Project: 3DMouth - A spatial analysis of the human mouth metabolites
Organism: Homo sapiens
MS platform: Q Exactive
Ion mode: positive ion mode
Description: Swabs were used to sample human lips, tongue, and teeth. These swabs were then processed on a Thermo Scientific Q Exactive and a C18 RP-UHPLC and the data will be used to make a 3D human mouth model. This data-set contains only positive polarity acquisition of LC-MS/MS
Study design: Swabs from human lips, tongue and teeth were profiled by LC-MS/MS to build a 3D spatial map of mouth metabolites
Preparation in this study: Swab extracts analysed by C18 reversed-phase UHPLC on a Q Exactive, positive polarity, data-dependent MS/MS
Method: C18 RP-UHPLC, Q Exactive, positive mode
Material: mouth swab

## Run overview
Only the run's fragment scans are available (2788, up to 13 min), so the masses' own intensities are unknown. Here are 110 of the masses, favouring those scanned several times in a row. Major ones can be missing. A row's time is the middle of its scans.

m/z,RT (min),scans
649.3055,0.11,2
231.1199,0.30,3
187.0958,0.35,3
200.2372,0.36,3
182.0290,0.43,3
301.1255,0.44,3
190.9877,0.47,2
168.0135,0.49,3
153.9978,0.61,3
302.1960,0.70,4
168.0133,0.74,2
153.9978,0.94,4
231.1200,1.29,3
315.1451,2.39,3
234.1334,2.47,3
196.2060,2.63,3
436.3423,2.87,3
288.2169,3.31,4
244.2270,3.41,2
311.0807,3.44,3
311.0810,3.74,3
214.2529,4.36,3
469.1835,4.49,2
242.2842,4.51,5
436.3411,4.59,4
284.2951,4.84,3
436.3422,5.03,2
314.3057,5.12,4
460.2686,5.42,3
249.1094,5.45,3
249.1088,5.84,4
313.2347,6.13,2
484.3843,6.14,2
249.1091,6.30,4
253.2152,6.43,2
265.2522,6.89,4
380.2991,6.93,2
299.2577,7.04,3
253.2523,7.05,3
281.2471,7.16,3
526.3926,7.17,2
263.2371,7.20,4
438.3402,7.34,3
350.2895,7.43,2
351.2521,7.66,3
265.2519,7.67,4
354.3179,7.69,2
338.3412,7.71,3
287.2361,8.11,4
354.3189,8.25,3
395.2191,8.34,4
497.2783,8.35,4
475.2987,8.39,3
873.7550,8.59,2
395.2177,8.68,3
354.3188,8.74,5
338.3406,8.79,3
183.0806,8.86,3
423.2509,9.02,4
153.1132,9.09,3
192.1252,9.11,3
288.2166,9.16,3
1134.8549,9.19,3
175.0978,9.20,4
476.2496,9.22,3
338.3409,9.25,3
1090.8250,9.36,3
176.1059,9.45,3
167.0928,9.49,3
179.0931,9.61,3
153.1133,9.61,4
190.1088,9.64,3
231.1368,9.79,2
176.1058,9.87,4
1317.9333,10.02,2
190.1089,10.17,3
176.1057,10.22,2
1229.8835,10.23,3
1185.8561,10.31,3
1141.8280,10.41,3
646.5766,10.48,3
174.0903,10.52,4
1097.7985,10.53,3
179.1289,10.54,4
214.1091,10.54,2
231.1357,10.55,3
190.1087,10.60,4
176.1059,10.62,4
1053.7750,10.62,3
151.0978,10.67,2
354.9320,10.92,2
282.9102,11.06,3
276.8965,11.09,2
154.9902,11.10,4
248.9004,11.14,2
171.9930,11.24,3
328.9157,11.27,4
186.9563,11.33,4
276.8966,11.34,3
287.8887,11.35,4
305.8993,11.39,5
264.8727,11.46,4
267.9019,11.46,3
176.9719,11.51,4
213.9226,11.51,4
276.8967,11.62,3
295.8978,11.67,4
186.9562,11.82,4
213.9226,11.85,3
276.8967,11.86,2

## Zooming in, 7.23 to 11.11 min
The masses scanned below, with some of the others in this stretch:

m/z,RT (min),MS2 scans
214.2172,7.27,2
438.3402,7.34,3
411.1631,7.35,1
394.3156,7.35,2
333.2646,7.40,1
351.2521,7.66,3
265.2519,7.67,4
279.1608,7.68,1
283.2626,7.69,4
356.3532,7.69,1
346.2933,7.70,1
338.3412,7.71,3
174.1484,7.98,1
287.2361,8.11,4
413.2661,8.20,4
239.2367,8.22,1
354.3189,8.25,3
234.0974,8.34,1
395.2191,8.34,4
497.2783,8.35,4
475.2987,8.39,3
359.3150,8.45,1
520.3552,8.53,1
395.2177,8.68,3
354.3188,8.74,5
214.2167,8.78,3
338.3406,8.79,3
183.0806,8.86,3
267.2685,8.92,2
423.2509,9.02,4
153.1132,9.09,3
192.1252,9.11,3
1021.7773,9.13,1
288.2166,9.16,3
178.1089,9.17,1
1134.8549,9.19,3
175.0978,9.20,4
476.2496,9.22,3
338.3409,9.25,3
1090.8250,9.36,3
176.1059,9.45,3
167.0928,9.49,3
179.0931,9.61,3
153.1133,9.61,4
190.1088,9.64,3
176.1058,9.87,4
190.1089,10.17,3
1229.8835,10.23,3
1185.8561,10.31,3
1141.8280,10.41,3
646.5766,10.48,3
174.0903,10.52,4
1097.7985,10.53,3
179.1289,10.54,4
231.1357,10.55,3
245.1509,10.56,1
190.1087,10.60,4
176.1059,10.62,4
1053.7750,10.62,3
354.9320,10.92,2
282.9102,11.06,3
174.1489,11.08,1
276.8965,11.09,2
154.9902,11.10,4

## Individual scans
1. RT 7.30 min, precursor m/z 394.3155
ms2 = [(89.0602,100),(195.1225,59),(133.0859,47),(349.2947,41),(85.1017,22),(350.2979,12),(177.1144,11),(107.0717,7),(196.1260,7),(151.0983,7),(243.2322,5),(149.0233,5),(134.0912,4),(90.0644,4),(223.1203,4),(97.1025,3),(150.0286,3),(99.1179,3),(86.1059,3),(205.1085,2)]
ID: Ion C20H44NO6+, likely [M+NH4]+ of C20H40O6; structure open. (p = 0.91).
Peak formulas, by exact mass:
  m/z 85.1017 C6H13+
  m/z 89.0602 C4H9O2+
  m/z 107.0717 C4H11O3+
  m/z 133.0859 C6H13O3+
  m/z 151.0983 C6H15O4+
  m/z 177.1144 C8H17O4+
  m/z 195.1225 C8H19O5+
  m/z 243.2322 C15H31O2+
  m/z 349.2947 C19H41O5+
Ranked candidates for C20H40O6 [M+NH4]+:
  CCCCCCCCCCCOCCOCCOCCOCCOC=O (in silico): 0.11
  CCCCCCCCC=COCCOCCOCCOCCOCCO (in silico): 0.03
  other: 0.86

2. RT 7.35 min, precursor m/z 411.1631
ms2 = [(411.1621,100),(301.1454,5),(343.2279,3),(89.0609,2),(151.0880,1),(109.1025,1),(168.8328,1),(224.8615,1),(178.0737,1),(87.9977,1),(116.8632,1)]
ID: Tentative composition C18H28NaO9+. Another ion of the same compound would help confirm this.

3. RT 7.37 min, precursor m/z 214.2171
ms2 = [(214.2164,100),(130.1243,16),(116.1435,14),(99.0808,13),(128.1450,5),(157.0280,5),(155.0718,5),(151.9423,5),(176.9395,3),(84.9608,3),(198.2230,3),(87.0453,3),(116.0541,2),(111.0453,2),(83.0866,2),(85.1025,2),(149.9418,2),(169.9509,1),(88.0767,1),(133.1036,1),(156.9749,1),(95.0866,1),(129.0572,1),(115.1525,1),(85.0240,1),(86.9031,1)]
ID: Ranked ion formulas (unconfirmed): C13H28NO+ 0.52. If right, neutral C13H27NO, [M+H]+. Under C13H28NO+: assigned product ions: 130.1243 C7H16NO+, 128.1450 C8H18N+, 116.1435 C7H18N+, 99.0808 C6H11O+, 95.0866 C7H11+, 88.0767 C4H10NO+, 85.1025 C6H13+, 83.0866 C6H11+.

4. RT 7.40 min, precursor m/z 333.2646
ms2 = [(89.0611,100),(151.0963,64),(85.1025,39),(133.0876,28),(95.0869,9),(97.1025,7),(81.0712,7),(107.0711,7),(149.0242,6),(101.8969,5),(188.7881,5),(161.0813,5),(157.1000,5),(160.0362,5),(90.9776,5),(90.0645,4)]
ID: Ion C18H37O5+, likely [M+H]+ of C18H36O5; structure open. (p = 0.97).
Peak formulas, by exact mass:
  m/z 81.0712 C6H9+
  m/z 85.1025 C6H13+
  m/z 95.0869 C7H11+
  m/z 97.1025 C7H13+
  m/z 107.0711 C4H11O3+
  m/z 151.0963 C6H15O4+
  m/z 161.0813 C7H13O4+

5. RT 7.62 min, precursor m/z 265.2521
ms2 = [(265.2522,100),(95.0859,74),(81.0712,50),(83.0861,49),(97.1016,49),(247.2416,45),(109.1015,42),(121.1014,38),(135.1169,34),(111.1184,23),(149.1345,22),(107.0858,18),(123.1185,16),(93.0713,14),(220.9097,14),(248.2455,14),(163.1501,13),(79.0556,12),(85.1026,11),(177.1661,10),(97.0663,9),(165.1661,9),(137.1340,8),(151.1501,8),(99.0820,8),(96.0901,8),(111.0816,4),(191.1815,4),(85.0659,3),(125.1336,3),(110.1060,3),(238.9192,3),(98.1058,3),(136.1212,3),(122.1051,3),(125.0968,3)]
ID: Ion formula C18H33O+; adduct and structure open. (p = 1.00).
Peak formulas, by exact mass:
  m/z 79.0556 C6H7+
  m/z 81.0712 C6H9+
  m/z 83.0861 C6H11+
  m/z 85.0659 C5H9O+
  m/z 85.1026 C6H13+
  m/z 93.0713 C7H9+
  m/z 95.0859 C7H11+
  m/z 97.0663 C6H9O+
  m/z 97.1016 C7H13+
  m/z 99.0820 C6H11O+
  m/z 107.0858 C8H11+
  m/z 109.1015 C8H13+
  m/z 111.0816 C7H11O+
  m/z 111.1184 C8H15+
  m/z 121.1014 C9H13+
  m/z 123.1185 C9H15+
  m/z 125.1336 C9H17+
  m/z 135.1169 C10H15+
  m/z 137.1340 C10H17+
  m/z 149.1345 C11H17+
  m/z 151.1501 C11H19+
  m/z 163.1501 C12H19+
  m/z 165.1661 C12H21+
  m/z 177.1661 C13H21+
  m/z 191.1815 C14H23+
  m/z 247.2416 C18H31+
  m/z 265.2522 C18H33O+ (precursor)

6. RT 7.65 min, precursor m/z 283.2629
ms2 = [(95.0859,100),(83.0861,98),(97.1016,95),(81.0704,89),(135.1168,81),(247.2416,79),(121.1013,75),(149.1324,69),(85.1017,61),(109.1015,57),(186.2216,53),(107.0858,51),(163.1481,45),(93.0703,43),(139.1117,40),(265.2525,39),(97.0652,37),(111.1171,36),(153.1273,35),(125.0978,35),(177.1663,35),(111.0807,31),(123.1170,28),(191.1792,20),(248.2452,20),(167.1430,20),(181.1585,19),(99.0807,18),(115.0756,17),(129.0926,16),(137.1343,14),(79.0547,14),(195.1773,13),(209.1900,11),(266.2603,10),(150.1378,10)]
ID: Ion formula C18H35O2+; adduct and structure open. (p = 1.00).
Peak formulas, by exact mass:
  m/z 79.0547 C6H7+
  m/z 81.0704 C6H9+
  m/z 83.0861 C6H11+
  m/z 85.1017 C6H13+
  m/z 93.0703 C7H9+
  m/z 95.0859 C7H11+
  m/z 97.0652 C6H9O+
  m/z 97.1016 C7H13+
  m/z 99.0807 C6H11O+
  m/z 107.0858 C8H11+
  m/z 109.1015 C8H13+
  m/z 111.0807 C7H11O+
  m/z 111.1171 C8H15+
  m/z 115.0756 C6H11O2+
  m/z 121.1013 C9H13+
  m/z 123.1170 C9H15+
  m/z 125.0978 C8H13O+
  m/z 129.0926 C7H13O2+
  m/z 135.1168 C10H15+
  m/z 137.1343 C10H17+
  m/z 139.1117 C9H15O+
  m/z 149.1324 C11H17+
  m/z 153.1273 C10H17O+
  m/z 167.1430 C11H19O+
  m/z 181.1585 C12H21O+
  m/z 209.1900 C14H25O+
  m/z 247.2416 C18H31+
  m/z 265.2525 C18H33O+

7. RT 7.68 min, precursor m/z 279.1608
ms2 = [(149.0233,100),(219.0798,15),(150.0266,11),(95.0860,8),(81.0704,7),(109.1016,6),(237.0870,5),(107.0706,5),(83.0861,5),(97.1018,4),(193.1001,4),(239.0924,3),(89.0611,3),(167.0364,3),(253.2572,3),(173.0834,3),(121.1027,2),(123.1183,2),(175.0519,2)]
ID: Ion C16H23O4+, likely [M+H]+ of C16H22O4; structure open. (p = 0.87). Class: Benzene and substituted derivatives.
Peak formulas, by exact mass:
  m/z 81.0704 C6H9+
  m/z 83.0861 C6H11+
  m/z 95.0860 C7H11+
  m/z 97.1018 C7H13+
  m/z 107.0706 C4H11O3+
  m/z 109.1016 C8H13+
  m/z 149.0233 C8H5O3+
Ranked candidates for C16H22O4 [M+H]+:
  Dibutyl phthalate, CCCCOC(=O)c1ccccc1C(=O)OCCCC: 0.07
  Octyl hydrogen phthalate, CCCCCCCCOC(=O)c1ccccc1C(=O)O: 0.04
  Diisobutyl phthalate, CC(C)COC(=O)c1ccccc1C(=O)OCC(C)C: 0.03
  other: 0.86

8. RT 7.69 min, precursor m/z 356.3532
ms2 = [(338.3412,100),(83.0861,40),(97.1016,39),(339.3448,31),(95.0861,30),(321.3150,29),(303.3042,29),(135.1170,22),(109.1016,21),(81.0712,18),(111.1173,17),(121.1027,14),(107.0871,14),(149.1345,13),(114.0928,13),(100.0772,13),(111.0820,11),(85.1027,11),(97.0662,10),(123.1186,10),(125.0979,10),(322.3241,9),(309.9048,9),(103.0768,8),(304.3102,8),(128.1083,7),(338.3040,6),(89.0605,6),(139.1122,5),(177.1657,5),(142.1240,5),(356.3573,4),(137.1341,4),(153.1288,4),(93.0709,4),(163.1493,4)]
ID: Ion C22H46NO2+, likely [M+H]+ of C22H45NO2; structure open. (p = 0.88). Class: Fatty Acyls.
Peak formulas, by exact mass:
  m/z 81.0712 C6H9+
  m/z 83.0861 C6H11+
  m/z 85.1027 C6H13+
  m/z 95.0861 C7H11+
  m/z 97.0662 C6H9O+
  m/z 97.1016 C7H13+
  m/z 100.0772 C5H10NO+
  m/z 103.0768 C5H11O2+
  m/z 107.0871 C8H11+
  m/z 109.1016 C8H13+
  m/z 111.0820 C7H11O+
  m/z 111.1173 C8H15+
  m/z 114.0928 C6H12NO+
  m/z 121.1027 C9H13+
  m/z 123.1186 C9H15+
  m/z 125.0979 C8H13O+
  m/z 128.1083 C7H14NO+
  m/z 135.1170 C10H15+
  m/z 137.1341 C10H17+
  m/z 139.1122 C9H15O+
  m/z 142.1240 C8H16NO+
  m/z 149.1345 C11H17+
  m/z 153.1288 C10H17O+
  m/z 177.1657 C13H21+
  m/z 303.3042 C22H39+
  m/z 321.3150 C22H41O+
  m/z 338.3412 C22H44NO+
  m/z 356.3573 C22H46NO2+ (precursor)

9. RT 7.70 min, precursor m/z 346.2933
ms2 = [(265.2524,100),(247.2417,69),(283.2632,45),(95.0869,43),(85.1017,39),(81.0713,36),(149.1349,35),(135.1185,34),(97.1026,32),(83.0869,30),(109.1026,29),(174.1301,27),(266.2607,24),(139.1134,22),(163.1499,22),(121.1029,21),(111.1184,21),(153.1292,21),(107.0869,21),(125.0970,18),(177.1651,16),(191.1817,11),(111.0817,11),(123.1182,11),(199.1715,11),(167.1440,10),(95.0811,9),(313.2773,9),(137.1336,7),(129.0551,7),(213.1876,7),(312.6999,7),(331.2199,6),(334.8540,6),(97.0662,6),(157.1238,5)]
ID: Ion formula C19H40NO4+; adduct and structure open. (p = 0.98).
Peak formulas, by exact mass:
  m/z 81.0713 C6H9+
  m/z 83.0869 C6H11+
  m/z 85.1017 C6H13+
  m/z 95.0869 C7H11+
  m/z 97.0662 C6H9O+
  m/z 97.1026 C7H13+
  m/z 107.0869 C8H11+
  m/z 109.1026 C8H13+
  m/z 111.0817 C7H11O+
  m/z 111.1184 C8H15+
  m/z 121.1029 C9H13+
  m/z 123.1182 C9H15+
  m/z 125.0970 C8H13O+
  m/z 129.0551 C6H9O3+
  m/z 135.1185 C10H15+
  m/z 137.1336 C10H17+
  m/z 139.1134 C9H15O+
  m/z 153.1292 C10H17O+
  m/z 157.1238 C9H17O2+
  m/z 163.1499 C12H19+
  m/z 167.1440 C11H19O+
  m/z 174.1301 C12H16N+
  m/z 177.1651 C13H21+
  m/z 199.1715 C12H23O2+
  m/z 213.1876 C13H25O2+
  m/z 247.2417 C18H31+
  m/z 265.2524 C18H33O+
  m/z 283.2632 C18H35O2+

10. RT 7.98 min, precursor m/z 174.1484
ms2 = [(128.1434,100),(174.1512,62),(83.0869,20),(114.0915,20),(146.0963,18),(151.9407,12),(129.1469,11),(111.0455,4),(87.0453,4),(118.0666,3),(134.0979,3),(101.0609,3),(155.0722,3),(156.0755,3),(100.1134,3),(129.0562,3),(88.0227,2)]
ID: Ion C9H20NO2+, likely [M+H]+ of C9H19NO2; structure open. (p = 0.98).
Peak formulas, by exact mass:
  m/z 83.0869 C6H11+
  m/z 114.0915 C6H12NO+
  m/z 128.1434 C8H18N+
  m/z 174.1512 C9H20NO2+ (precursor)
Ranked candidates for C9H19NO2 [M+H]+:
  2-(dimethylamino)heptanoic acid, CCCCCC(C(=O)O)N(C)C: 0.05
  2-Aminononanoic acid, CCCCCCCC(N)C(=O)O: 0.05
  2-(ethylamino)heptanoic acid, CCCCCC(NCC)C(=O)O: 0.03
  other: 0.87

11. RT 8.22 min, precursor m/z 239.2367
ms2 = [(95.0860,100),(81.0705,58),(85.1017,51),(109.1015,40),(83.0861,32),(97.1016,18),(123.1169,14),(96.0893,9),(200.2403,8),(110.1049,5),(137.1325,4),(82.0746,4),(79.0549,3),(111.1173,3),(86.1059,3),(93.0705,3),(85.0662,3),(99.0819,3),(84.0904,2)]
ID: Ion formula C16H31O+; adduct and structure open. (p = 1.00). Class: Fatty Acyls.
Peak formulas, by exact mass:
  m/z 81.0705 C6H9+
  m/z 83.0861 C6H11+
  m/z 85.1017 C6H13+
  m/z 95.0860 C7H11+
  m/z 97.1016 C7H13+
  m/z 109.1015 C8H13+
  m/z 123.1169 C9H15+

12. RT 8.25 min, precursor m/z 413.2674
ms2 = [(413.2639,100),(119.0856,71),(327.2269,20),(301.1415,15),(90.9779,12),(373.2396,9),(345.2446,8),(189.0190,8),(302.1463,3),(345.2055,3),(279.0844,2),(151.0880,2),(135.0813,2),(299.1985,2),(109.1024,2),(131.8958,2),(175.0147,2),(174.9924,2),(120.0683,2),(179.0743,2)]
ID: Ion C24H38NaO4+, likely [M+Na]+ of C24H38O4; structure open. (p = 0.84). Class: Benzene and substituted derivatives.
Peak formulas, by exact mass:
  m/z 90.9779 C3NaO2+
  m/z 119.0856 C9H11+
  m/z 301.1415 C16H22NaO4+
  m/z 413.2639 C24H38NaO4+ (precursor)

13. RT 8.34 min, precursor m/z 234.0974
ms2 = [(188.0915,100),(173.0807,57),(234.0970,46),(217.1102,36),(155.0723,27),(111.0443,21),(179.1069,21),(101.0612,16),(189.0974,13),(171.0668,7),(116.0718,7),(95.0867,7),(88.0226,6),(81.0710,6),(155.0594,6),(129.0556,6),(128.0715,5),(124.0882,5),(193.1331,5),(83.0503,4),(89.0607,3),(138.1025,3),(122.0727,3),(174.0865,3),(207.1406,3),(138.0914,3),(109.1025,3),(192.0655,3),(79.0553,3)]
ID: Ion C9H16NO6+, likely [M+H]+ of C9H15NO6; structure open. (p = 0.73).
Peak formulas, by exact mass:
  m/z 81.0710 C6H9+
  m/z 95.0867 C7H11+
  m/z 101.0612 C5H9O2+
  m/z 111.0443 C6H7O2+
  m/z 116.0718 C5H10NO2+
  m/z 128.0715 C6H10NO2+
  m/z 129.0556 C6H9O3+
  m/z 155.0723 C8H11O3+
  m/z 171.0668 C8H11O4+
  m/z 173.0807 C8H13O4+
  m/z 188.0915 C8H14NO4+
  m/z 234.0970 C9H16NO6+ (precursor)

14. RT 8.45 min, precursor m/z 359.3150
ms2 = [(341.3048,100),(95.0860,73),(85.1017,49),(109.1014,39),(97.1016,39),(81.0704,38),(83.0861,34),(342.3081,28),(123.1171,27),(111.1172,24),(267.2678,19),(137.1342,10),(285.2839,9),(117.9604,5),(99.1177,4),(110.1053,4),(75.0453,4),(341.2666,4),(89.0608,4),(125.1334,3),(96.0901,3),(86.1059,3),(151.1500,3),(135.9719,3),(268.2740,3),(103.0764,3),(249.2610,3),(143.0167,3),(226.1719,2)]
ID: C21H42O4, [M+H]+: MG 18:0 or an isomer (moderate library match).
Peak formulas, by exact mass:
  m/z 75.0453 C3H7O2+
  m/z 81.0704 C6H9+
  m/z 83.0861 C6H11+
  m/z 85.1017 C6H13+
  m/z 95.0860 C7H11+
  m/z 97.1016 C7H13+
  m/z 99.1177 C7H15+
  m/z 103.0764 C5H11O2+
  m/z 109.1014 C8H13+
  m/z 111.1172 C8H15+
  m/z 123.1171 C9H15+
  m/z 125.1334 C9H17+
  m/z 137.1342 C10H17+
  m/z 151.1500 C11H19+
  m/z 249.2610 C18H33+
  m/z 267.2678 C18H35O+
  m/z 341.3048 C21H41O3+

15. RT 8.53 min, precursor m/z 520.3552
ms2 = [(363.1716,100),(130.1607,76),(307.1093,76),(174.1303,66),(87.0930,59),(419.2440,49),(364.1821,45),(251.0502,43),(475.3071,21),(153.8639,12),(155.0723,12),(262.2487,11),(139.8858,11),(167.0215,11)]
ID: Small ions: 130.1607 C8H20N+, 87.0930 C4H11N2+.

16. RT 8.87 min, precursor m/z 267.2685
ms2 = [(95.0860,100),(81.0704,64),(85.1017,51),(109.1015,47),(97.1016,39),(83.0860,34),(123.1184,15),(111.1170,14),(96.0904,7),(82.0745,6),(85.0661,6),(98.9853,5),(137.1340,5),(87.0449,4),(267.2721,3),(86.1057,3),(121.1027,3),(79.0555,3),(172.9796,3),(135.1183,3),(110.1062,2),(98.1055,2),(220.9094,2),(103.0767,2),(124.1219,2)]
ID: Ion formula C18H35O+; adduct and structure open. (p = 1.00). Class: Fatty Acyls.
Peak formulas, by exact mass:
  m/z 81.0704 C6H9+
  m/z 83.0860 C6H11+
  m/z 85.0661 C5H9O+
  m/z 85.1017 C6H13+
  m/z 95.0860 C7H11+
  m/z 97.1016 C7H13+
  m/z 109.1015 C8H13+
  m/z 111.1170 C8H15+
  m/z 123.1184 C9H15+
  m/z 137.1340 C10H17+
  m/z 267.2721 C18H35O+ (precursor)
Ranked candidates for C18H36O2 [M+H-H2O]+:
  stearic acid, CCCCCCCCCCCCCCCCCC(=O)O: 0.10
  other: 0.90

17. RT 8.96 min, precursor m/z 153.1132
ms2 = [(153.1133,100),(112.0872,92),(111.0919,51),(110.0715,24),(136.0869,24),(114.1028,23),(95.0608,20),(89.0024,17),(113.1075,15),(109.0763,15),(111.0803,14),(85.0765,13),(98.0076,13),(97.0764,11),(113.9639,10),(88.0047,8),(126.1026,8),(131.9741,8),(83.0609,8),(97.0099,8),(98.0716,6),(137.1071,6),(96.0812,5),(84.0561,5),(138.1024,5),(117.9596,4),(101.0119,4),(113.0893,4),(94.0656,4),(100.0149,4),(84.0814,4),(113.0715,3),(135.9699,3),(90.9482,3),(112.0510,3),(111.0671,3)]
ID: Ion formula C7H13N4+; adduct and structure open. (p = 1.00).
Peak formulas, by exact mass:
  m/z 83.0609 C4H7N2+
  m/z 84.0561 C3H6N3+
  m/z 84.0814 C5H10N+
  m/z 85.0765 C4H9N2+
  m/z 94.0656 C6H8N+
  m/z 95.0608 C5H7N2+
  m/z 96.0812 C6H10N+
  m/z 97.0764 C5H9N2+
  m/z 98.0716 C4H8N3+
  m/z 109.0763 C6H9N2+
  m/z 110.0715 C5H8N3+
  m/z 111.0919 C6H11N2+
  m/z 112.0872 C5H10N3+
  m/z 113.1075 C6H13N2+
  m/z 114.1028 C5H12N3+
  m/z 126.1026 C6H12N3+
  m/z 136.0869 C7H10N3+
  m/z 153.1133 C7H13N4+ (precursor)

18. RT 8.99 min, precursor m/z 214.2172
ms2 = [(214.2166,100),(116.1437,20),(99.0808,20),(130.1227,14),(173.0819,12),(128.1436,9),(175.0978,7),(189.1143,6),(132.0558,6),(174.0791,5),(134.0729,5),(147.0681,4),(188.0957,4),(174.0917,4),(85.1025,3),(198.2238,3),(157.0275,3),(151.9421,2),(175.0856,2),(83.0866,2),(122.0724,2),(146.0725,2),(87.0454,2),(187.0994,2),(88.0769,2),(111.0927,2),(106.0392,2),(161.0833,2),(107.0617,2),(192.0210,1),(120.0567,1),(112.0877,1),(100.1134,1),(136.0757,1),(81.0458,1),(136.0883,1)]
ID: Ion C13H28NO+, likely [M+H]+ of C13H27NO; structure open. (p = 0.91).
Peak formulas, by exact mass:
  m/z 83.0866 C6H11+
  m/z 85.1025 C6H13+
  m/z 88.0769 C4H10NO+
  m/z 99.0808 C6H11O+
  m/z 100.1134 C6H14N+
  m/z 116.1437 C7H18N+
  m/z 128.1436 C8H18N+
  m/z 130.1227 C7H16NO+
  m/z 214.2166 C13H28NO+ (precursor)

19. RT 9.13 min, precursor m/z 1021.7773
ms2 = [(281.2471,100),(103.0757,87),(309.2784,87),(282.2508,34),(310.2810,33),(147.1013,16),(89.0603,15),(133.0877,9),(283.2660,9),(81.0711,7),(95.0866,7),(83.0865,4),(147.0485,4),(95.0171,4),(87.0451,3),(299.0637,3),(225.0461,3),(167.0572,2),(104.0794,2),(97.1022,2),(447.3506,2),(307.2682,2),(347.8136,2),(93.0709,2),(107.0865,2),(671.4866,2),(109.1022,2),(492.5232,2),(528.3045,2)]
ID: Small ions: 95.0866 C7H11+, 89.0603 C4H9O2+, 81.0711 C6H9+.

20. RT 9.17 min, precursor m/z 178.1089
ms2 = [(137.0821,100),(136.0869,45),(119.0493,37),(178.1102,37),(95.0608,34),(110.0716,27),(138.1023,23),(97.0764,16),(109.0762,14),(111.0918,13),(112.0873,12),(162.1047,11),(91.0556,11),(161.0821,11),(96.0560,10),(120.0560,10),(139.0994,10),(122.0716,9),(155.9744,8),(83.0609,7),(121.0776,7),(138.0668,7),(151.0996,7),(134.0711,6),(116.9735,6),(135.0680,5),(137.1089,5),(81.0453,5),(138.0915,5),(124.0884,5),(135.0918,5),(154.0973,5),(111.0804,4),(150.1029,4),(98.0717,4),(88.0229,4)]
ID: Ion formula C8H12N5+; adduct and structure open. (p = 1.00).
Peak formulas, by exact mass:
  m/z 81.0453 C4H5N2+
  m/z 83.0609 C4H7N2+
  m/z 95.0608 C5H7N2+
  m/z 96.0560 C4H6N3+
  m/z 97.0764 C5H9N2+
  m/z 109.0762 C6H9N2+
  m/z 110.0716 C5H8N3+
  m/z 111.0918 C6H11N2+
  m/z 112.0873 C5H10N3+
  m/z 120.0560 C6H6N3+
  m/z 121.0776 C7H9N2+
  m/z 122.0716 C6H8N3+
  m/z 124.0884 C6H10N3+
  m/z 134.0711 C7H8N3+
  m/z 135.0680 C6H7N4+
  m/z 136.0869 C7H10N3+
  m/z 137.0821 C6H9N4+
  m/z 138.1023 C7H12N3+
  m/z 139.0994 C6H11N4+
  m/z 151.0996 C7H11N4+
  m/z 161.0821 C8H9N4+
  m/z 178.1102 C8H12N5+ (precursor)

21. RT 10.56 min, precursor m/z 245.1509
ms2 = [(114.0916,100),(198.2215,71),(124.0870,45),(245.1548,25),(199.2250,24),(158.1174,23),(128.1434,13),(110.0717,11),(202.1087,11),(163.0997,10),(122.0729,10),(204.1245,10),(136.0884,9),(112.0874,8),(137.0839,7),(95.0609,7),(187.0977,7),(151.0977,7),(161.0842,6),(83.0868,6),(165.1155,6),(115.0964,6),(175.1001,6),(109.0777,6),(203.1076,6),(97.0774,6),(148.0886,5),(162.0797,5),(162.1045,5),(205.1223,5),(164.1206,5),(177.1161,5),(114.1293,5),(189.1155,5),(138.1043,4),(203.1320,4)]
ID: Ion formula C12H17N6+; adduct and structure open. Another ion of the same compound would help confirm this. (p = 0.98).
Peak formulas, by exact mass:
  m/z 83.0868 C6H11+
  m/z 95.0609 C5H7N2+
  m/z 97.0774 C5H9N2+
  m/z 109.0777 C6H9N2+
  m/z 110.0717 C5H8N3+
  m/z 112.0874 C5H10N3+
  m/z 122.0729 C6H8N3+
  m/z 124.0870 C6H10N3+
  m/z 136.0884 C7H10N3+
  m/z 137.0839 C6H9N4+
  m/z 138.1043 C7H12N3+
  m/z 148.0886 C8H10N3+
  m/z 151.0977 C7H11N4+
  m/z 161.0842 C8H9N4+
  m/z 162.0797 C7H8N5+
  m/z 162.1045 C9H12N3+
  m/z 163.0997 C8H11N4+
  m/z 164.1206 C9H14N3+
  m/z 165.1155 C8H13N4+
  m/z 175.1001 C9H11N4+
  m/z 177.1161 C9H13N4+
  m/z 187.0977 C10H11N4+
  m/z 189.1155 C10H13N4+
  m/z 202.1087 C10H12N5+
  m/z 203.1320 C11H15N4+
  m/z 204.1245 C10H14N5+
  m/z 205.1223 C9H13N6+
  m/z 245.1548 C12H17N6+ (precursor)

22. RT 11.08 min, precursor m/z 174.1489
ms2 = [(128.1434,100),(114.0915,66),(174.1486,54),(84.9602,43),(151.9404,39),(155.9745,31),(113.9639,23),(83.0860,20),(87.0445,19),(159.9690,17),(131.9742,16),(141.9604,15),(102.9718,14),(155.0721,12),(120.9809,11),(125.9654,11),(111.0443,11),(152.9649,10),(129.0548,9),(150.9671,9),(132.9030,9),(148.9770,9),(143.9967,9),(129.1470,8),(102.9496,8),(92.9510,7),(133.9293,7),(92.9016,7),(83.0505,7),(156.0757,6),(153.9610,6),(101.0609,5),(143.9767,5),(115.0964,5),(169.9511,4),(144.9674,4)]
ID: Ion C9H20NO2+, likely [M+H]+ of C9H19NO2; structure open.

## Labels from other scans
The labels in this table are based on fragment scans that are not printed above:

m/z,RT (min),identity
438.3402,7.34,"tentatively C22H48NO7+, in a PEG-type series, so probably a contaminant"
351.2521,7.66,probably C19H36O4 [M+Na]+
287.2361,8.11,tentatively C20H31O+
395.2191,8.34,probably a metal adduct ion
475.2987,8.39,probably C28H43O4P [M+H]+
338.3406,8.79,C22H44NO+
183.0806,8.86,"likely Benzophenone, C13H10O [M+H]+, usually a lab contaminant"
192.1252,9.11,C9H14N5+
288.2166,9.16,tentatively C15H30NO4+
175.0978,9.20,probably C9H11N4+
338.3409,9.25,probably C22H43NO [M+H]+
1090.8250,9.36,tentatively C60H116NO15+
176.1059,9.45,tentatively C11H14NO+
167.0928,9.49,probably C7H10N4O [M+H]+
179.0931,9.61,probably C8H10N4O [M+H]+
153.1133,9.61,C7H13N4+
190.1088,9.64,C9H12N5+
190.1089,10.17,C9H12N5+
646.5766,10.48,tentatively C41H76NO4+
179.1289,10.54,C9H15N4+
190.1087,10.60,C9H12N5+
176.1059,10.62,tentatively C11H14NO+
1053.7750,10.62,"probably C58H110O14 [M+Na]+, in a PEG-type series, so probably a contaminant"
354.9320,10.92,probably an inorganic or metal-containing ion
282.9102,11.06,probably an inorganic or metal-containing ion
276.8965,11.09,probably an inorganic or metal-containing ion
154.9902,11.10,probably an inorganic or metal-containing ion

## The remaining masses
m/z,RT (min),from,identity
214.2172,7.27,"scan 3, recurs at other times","unknown (perhaps background, or a peak's tail)"
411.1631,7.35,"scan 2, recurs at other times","tentatively C18H28NaO9+ (perhaps background, or a peak's tail)"
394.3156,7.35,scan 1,"probably C20H40O6 [M+NH4]+, in a PEG-type series, so probably a contaminant"
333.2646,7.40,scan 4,probably C18H36O5 [M+H]+
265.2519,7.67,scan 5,C18H33O+
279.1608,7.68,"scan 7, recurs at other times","probably C16H22O4 [M+H]+ (perhaps background, or a peak's tail)"
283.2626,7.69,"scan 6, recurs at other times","C18H35O2+ (perhaps background, or a peak's tail)"
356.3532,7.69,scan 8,probably C22H45NO2 [M+H]+
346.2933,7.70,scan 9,C19H40NO4+
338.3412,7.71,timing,probably [M+H-H2O]+ of the molecule that gives 356.3532 (C22H45NO2)
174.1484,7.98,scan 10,probably C9H19NO2 [M+H]+
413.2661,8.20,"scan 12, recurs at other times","probably C24H38O4 [M+Na]+ (perhaps background, or a peak's tail)"
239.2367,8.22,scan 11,C16H31O+
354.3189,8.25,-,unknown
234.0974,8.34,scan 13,probably C9H15NO6 [M+H]+
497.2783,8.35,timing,probably [M+Na]+ of the molecule that gives 475.2987 (C28H43O4P)
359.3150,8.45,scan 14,"tentatively MG 18:0 or an isomer, C21H42O4 [M+H]+"
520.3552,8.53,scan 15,unknown
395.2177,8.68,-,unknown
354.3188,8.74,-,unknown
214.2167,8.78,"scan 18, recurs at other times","probably C13H27NO [M+H]+ (perhaps background, or a peak's tail)"
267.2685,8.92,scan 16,C18H35O+
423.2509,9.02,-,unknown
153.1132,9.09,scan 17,C7H13N4+
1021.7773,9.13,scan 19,unknown
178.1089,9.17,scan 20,C8H12N5+
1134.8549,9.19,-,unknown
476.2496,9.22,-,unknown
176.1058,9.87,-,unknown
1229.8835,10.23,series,"likely an ethoxylated polymer, one of a series 44.026 Da apart in neutral mass"
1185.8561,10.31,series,"likely an ethoxylated polymer, one of a series 44.026 Da apart in neutral mass"
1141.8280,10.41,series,"likely an ethoxylated polymer, one of a series 44.026 Da apart in neutral mass"
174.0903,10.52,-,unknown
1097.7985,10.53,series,"likely an ethoxylated polymer, one of a series 44.026 Da apart in neutral mass"
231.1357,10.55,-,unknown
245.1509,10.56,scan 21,probably C12H17N6+
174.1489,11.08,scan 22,probably C9H19NO2 [M+H]+

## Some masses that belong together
- At 7.69 min, 2 masses probably come from one molecule, C22H45NO2: 356.3532 [M+H]+ and 338.3412 [M+H-H2O]+.
- At 8.39 min, 2 masses probably come from one molecule, C28H43O4P: 475.2987 [M+H]+ and 497.2783 [M+Na]+.